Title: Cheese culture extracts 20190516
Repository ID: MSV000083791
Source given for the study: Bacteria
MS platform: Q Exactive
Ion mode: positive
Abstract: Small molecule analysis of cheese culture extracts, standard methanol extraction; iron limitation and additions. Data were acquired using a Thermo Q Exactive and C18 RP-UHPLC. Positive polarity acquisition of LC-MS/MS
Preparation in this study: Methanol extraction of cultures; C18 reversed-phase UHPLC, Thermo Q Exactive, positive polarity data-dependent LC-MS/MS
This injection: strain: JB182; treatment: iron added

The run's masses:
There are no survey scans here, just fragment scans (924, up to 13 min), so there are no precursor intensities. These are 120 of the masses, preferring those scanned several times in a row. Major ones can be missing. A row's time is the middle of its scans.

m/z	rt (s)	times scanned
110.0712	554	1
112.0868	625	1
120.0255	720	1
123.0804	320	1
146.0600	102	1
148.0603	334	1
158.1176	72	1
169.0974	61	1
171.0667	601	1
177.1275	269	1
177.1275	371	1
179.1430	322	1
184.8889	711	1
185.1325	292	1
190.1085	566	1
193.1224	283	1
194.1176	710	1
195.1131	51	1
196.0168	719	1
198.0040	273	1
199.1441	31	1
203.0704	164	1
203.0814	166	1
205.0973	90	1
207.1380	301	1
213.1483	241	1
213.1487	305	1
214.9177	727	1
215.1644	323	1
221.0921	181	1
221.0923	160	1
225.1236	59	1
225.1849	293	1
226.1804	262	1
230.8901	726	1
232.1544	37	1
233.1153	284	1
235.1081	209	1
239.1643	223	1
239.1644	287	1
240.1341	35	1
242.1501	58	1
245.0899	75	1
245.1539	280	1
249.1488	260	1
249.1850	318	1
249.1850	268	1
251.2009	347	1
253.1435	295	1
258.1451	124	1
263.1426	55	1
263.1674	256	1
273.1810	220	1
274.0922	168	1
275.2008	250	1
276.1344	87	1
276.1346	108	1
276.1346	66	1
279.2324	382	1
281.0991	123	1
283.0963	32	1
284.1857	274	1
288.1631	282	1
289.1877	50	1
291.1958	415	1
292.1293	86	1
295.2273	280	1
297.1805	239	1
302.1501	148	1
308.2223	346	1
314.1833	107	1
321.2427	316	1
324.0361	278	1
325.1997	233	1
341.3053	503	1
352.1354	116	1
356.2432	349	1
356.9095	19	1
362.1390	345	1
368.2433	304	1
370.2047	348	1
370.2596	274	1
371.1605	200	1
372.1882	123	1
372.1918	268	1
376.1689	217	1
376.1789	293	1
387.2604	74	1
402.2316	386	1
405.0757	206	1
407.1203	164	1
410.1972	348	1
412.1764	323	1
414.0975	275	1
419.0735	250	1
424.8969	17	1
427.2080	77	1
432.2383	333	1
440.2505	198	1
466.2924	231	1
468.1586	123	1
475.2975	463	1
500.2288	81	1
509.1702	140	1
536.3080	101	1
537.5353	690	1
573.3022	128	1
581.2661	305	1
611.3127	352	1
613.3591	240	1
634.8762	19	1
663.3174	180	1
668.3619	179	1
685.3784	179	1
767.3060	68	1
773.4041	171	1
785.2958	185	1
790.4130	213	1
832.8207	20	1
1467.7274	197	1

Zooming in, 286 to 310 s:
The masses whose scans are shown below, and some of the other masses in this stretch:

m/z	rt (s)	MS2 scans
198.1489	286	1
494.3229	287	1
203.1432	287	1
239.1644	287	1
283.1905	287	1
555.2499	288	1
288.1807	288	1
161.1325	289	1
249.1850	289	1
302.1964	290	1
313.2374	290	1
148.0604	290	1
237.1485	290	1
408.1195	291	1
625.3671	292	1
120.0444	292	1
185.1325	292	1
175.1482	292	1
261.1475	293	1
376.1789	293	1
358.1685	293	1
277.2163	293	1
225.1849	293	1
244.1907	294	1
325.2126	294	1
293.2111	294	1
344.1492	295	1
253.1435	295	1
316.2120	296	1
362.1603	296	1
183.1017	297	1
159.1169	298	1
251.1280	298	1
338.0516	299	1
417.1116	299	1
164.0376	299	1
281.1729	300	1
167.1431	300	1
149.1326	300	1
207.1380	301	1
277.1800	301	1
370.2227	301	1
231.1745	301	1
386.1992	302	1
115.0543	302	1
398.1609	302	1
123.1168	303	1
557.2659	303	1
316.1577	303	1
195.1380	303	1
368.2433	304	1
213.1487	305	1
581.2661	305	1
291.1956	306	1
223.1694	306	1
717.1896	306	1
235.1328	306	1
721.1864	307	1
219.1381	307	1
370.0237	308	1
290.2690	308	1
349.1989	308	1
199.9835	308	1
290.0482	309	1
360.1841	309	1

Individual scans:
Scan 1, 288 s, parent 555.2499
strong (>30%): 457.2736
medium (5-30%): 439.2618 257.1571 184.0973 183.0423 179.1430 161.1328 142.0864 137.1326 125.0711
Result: Losses from the precursor: H3PO4 to 457.2736. Low-mass fragments fit 161.1328 C12H17+, 142.0864 C7H12NO2+, 137.1326 C10H17+, 125.0711 C6H9N2O+.

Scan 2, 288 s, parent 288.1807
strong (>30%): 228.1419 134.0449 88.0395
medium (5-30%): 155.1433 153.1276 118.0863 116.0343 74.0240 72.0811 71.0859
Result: Ion C14H26NO5+, likely [M+H]+ of C14H25NO5; structure open. Class: Carboxylic acids and derivatives.

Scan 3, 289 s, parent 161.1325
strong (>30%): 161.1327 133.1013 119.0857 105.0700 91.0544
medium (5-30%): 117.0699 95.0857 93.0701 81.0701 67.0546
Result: Composition C12H17+; not identified further.

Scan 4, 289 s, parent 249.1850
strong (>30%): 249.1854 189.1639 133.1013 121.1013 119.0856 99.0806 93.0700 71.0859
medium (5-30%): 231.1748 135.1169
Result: Composition C16H25O2+; not identified further.

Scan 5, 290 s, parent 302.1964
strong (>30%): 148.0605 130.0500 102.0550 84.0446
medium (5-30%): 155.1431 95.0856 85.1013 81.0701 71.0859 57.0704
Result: [M+H]+, C15H27NO5, C(CC(=O)O)C(NC(=O)CCCCCCCCC)C(=O)O, Glu-C10:0 [level 2]

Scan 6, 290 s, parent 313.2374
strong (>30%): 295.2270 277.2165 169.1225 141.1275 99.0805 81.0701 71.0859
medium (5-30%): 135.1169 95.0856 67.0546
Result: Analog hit: FA 18:2;O | [M+H]+ | delta +15.9949 | +O. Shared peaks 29, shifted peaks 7. Ion C18H33O4+, neutral C18H32O4. Likely change: an extra oxygen (hydroxylated or oxidized form). The scaffold is a hypothesis.

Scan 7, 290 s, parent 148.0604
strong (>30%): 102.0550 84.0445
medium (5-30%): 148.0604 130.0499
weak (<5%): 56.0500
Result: glutamic acid, C5H9NO4, [M+H]+, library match (level 2). SMILES NC(CCC(=O)O)C(=O)O

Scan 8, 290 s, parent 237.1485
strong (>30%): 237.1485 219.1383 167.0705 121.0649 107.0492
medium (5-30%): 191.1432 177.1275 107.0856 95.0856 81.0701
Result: Ion C14H21O3+, likely [M+H]+ of C14H20O3; structure open.

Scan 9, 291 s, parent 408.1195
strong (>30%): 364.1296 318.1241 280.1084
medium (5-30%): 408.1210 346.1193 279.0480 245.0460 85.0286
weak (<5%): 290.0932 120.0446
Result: Ranked ion formulas (unconfirmed): C21H18N3O6+ 0.81. The first would be C21H17N3O6 as [M+H]+. Losses from the precursor: CO2 to 364.1296. Low-mass fragments fit 85.0286 C4H5O2+.

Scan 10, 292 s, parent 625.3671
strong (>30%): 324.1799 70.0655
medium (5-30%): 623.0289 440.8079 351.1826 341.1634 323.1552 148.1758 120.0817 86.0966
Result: Elutes with scan 5, and the two masses fit one molecule, C15H27NO5, as [M+H]+ there and [2M+Na]+ here. [2M+Na]+ of C15H27NO5, probably Glu-C10:0, CCCCCCCCCC(=O)NC(CCC(=O)O)C(=O)O. This ion alone may not settle the call.

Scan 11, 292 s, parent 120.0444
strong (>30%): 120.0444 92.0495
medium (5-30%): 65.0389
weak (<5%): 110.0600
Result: [M+H-H2O]+ of C7H7NO2, probably 2-Aminobenzoic acid, Nc1ccccc1C(=O)O.
Possible structures for C7H7NO2 [M+H-H2O]+ (probability): 2-Aminobenzoic acid, Nc1ccccc1C(=O)O: 78% | not listed: 22%

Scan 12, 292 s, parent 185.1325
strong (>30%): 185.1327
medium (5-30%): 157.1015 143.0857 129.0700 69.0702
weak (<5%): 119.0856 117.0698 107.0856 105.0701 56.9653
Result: Composition C14H17+; not identified further.

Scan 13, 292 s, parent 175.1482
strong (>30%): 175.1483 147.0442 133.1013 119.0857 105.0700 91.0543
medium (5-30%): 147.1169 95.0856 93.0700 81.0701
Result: Composition C13H19+; not identified further.
Possible structures for C13H20O [M+H-H2O]+ (probability): 2,5,5-trimethyl-1,3,6,7-tetrahydronaphthalen-2-ol, CC1(O)CC=C2C(=CCCC2(C)C)C1: 12% | CC1=CC2=CC(O)CC(C)(C)C2CC1 (in silico): 3% | not listed: 85%

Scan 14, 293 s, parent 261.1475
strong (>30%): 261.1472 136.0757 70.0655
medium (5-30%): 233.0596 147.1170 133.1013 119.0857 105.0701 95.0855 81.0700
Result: Low-mass fragments fit 119.0857 C9H11+, 105.0701 C8H9+, 95.0855 C7H11+, 81.0700 C6H9+, 70.0655 C4H8N+. Often a marker: 70.0655 (proline immonium); isomers are possible.

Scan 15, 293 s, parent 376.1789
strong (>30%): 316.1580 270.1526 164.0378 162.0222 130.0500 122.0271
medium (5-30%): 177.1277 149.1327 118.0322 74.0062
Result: Ion C17H30NO6S+, likely [M+H]+ of C17H29NO6S; structure open. Class: Carboxylic acids and derivatives.
Possible structures for C17H29NO6S [M+H]+ (probability): CC(=O)NC(CSC1CC(=O)OC1CCCCCCC(C)O)C(=O)O (in silico): 12% | not listed: 88%

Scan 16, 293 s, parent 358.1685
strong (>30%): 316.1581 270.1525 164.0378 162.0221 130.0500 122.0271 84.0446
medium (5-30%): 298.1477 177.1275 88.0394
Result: Appears at about the same time as scan 15, and together they fit one molecule, C17H29NO6S, as [M+H]+ there and [M+H-H2O]+ here. That would make the ion C17H28NO5S+.

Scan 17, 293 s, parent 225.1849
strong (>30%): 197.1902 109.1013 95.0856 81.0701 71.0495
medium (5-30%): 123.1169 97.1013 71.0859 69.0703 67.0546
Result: Composition C14H25O2+; not identified further. Class: Fatty Acyls.

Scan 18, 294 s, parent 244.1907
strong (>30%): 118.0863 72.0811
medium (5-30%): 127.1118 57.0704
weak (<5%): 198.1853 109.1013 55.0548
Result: Ion C13H26NO3+, likely [M+H]+ of C13H25NO3; structure open.
Possible structures for C13H25NO3 [M+H]+ (probability): 2-(octanoylamino)pentanoic acid, CCCCCCCC(=O)NC(CCC)C(=O)O: 43% | Val-C8:0, CCCCCCCC(=O)NC(C(=O)O)C(C)C: 11% | not listed: 46%

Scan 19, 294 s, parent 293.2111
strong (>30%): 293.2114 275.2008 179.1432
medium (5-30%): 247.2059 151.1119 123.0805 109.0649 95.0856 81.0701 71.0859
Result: Composition C18H29O3+; not identified further.

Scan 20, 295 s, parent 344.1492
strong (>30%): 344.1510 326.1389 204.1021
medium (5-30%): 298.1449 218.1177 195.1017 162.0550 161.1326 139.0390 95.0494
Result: Composition C19H22NO5+; not identified further.

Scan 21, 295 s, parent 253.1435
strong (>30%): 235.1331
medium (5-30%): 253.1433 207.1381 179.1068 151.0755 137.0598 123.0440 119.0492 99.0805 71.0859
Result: Ion C14H21O4+, likely [M+H]+ of C14H20O4; structure open.

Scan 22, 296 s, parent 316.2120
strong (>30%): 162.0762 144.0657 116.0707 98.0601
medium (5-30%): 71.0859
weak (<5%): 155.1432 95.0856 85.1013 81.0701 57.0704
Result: Level 2: aminoadipic-acid-C10:0 | C16H29NO5 | [M+H]+ | OC(=O)C(CCCC(=O)O)NC(=O)CCCCCCCCC

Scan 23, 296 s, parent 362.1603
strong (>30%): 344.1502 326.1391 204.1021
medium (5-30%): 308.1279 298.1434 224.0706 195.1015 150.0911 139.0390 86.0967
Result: Ion C19H24NO6+, likely [M+H]+ of C19H23NO6; structure open.
Possible structures for C19H23NO6 [M+H]+ (probability): CC1CC(C)C2(O)CC(=NO2)C2CC3OC4=C(C(=O)OC42CC3C)C1=O (in silico): 14% | CC(C)C(CC(=O)C(=O)Cc1ccco1)C(=O)CC1CCNC(=O)C1=O: 3% | not listed: 83%

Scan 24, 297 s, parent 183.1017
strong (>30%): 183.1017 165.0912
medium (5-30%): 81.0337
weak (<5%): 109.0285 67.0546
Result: Ion C10H15O3+, likely [M+H]+ of C10H14O3; structure open.

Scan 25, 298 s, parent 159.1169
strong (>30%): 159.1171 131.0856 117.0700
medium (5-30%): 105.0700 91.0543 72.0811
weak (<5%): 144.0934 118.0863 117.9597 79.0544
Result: Composition C12H15+; not identified further.

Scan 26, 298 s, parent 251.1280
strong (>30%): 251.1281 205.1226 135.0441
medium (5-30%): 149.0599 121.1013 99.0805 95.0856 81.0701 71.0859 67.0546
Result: Ion C14H19O4+, likely [M+H]+ of C14H18O4; structure open.

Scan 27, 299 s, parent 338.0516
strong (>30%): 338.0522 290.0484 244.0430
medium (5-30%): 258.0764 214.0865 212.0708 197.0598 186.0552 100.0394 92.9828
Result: Ion C15H16NO4S2+, likely [M+H]+ of C15H15NO4S2; structure open.
Possible structures for C15H15NO4S2 [M+H]+ (probability): CSSCCC(NC1=CC(=O)c2ccccc2C1=O)C(=O)O (in silico): 17% | not listed: 83%

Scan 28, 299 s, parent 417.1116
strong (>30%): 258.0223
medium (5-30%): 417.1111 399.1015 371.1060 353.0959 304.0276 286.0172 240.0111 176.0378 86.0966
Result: Ion formula probably C20H21N2O6S+.

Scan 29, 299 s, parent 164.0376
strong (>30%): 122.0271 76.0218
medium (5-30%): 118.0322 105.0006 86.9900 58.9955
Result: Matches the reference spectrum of N-acetyl-l-cysteine. Formula C5H9NO3S, ion [M+H]+, structure CC(O)=NC(CS)C(=O)O.

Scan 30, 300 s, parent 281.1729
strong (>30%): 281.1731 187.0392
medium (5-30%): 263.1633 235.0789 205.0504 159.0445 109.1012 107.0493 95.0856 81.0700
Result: Losses from the precursor: H2O to 263.1633. Low-mass fragments fit 109.1012 C8H13+, 107.0493 C7H7O+, 95.0856 C7H11+, 81.0700 C6H9+.

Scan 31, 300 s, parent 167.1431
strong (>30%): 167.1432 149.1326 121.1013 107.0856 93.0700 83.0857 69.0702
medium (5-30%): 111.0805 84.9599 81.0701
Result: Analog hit: Citronellic acid | CC(C)=CCCC(C)CC(=O)O | [M+H-H2O]+ | delta +14.0157 | +CH2. (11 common, 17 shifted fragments) Ion formula C11H19O+. Suggests one more CH2 (methylated form or homolog). The link is tentative.

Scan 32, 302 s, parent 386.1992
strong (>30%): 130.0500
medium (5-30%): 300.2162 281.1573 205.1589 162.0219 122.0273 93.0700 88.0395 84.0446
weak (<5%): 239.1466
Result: Ion C19H32NO5S+, likely [M+H]+ of C19H31NO5S; structure open. Class: Carboxylic acids and derivatives.
Possible structures for C19H31NO5S [M+H]+ (probability): CCCCCCCC=CC=CC(CC(=O)O)SCC(NC(C)=O)C(=O)O (in silico): 11% | not listed: 89%

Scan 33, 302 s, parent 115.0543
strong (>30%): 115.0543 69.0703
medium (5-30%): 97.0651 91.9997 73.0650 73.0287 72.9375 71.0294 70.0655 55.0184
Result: No confident match or formula.

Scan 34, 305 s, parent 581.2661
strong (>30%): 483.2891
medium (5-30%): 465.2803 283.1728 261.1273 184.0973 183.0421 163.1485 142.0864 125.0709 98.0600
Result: Losses from the precursor: H3PO4 to 483.2891. Low-mass fragments fit 163.1485 C12H19+, 142.0864 C7H12NO2+, 125.0709 C6H9N2O+, 98.0600 C5H8NO+.

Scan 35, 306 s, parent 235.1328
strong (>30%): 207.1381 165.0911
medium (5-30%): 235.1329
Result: Ion C14H19O3+, likely [M+H]+ of C14H18O3; structure open.
Possible structures for C14H18O3 [M+H]+ (probability): Phomenin B, CC=C(C)C=C(C)c1cc(OC)c(C)c(=O)o1: 12% | 6-hydroxy-2,2,5,7,8-pentamethyl-4H-chromen-3-one, Cc1c(C)c2c(c(C)c1O)CC(=O)C(C)(C)O2: 5% | not listed: 83%

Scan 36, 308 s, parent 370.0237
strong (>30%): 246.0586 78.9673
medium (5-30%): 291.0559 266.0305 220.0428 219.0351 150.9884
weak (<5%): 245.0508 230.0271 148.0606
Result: Ranked ion formulas (unconfirmed): C9H17NNaO9S2+ 0.42.

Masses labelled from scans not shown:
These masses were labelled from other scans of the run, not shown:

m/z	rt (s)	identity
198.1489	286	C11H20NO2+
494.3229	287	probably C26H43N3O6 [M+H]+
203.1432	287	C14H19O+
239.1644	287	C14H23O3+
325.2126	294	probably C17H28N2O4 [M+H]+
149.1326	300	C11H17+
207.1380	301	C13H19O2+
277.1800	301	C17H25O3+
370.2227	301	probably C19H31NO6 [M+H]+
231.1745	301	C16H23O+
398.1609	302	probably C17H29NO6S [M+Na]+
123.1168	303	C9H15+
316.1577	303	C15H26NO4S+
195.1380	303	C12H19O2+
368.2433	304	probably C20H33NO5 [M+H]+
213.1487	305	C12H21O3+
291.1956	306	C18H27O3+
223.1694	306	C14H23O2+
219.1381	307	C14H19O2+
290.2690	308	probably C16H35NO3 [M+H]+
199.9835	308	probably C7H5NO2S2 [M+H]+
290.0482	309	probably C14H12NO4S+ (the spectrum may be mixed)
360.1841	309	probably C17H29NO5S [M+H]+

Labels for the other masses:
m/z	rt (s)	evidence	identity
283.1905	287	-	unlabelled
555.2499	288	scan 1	unlabelled
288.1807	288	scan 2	probably C14H25NO5 [M+H]+
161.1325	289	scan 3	C12H17+
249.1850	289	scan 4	C16H25O2+
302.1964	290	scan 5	putatively Glu-C10:0, C15H27NO5 [M+H]+
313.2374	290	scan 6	probably C18H32O4 [M+H]+
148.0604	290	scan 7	putatively glutamic acid, C5H9NO4 [M+H]+
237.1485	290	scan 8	probably C14H20O3 [M+H]+
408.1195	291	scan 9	unlabelled
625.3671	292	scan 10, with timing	probably [2M+Na]+ of the molecule that gives 302.1964 (putatively Glu-C10:0)
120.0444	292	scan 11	likely 2-Aminobenzoic acid, C7H7NO2 [M+H-H2O]+
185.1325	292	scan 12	C14H17+
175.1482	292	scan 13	C13H19+
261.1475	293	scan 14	unlabelled
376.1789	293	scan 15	probably C17H29NO6S [M+H]+
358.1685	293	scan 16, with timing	probably [M+H-H2O]+ of the molecule that gives 376.1789 (C17H29NO6S)
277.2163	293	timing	probably [M+H-2H2O]+ of the molecule that gives 313.2374 (C18H32O4)
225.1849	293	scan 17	C14H25O2+
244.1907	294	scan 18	probably C13H25NO3 [M+H]+
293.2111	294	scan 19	C18H29O3+
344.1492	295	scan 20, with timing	probably [M+H-H2O]+ of the molecule that gives 362.1603 (C19H23NO6)
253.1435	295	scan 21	probably C14H20O4 [M+H]+
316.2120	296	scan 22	putatively aminoadipic-acid-C10:0, C16H29NO5 [M+H]+
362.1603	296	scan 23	probably C19H23NO6 [M+H]+
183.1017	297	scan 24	probably C10H14O3 [M+H]+
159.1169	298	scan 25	C12H15+
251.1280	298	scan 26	probably C14H18O4 [M+H]+
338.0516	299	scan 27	probably C15H15NO4S2 [M+H]+
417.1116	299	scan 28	tentatively C20H21N2O6S+
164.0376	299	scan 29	putatively N-acetyl-l-cysteine, C5H9NO3S [M+H]+
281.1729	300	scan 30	unlabelled
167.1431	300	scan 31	C11H19O+
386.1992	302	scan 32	probably C19H31NO5S [M+H]+
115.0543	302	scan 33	unlabelled
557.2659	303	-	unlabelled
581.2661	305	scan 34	unlabelled
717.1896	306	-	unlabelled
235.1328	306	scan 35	probably C14H18O3 [M+H]+
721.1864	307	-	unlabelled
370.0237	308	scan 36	unlabelled
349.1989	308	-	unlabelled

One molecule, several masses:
- At 290 s, 2 masses probably come from one molecule, putatively Glu-C10:0 (C15H27NO5): 302.1964 [M+H]+ and 625.3671 [2M+Na]+.
- At 290 s, 2 masses probably come from one molecule, C18H32O4: 313.2374 [M+H]+ and 277.2163 [M+H-2H2O]+.
- At 293 s, 2 masses probably come from one molecule, C17H29NO6S: 376.1789 [M+H]+ and 358.1685 [M+H-H2O]+.
- At 296 s, 2 masses probably come from one molecule, C19H23NO6: 362.1603 [M+H]+ and 344.1492 [M+H-H2O]+.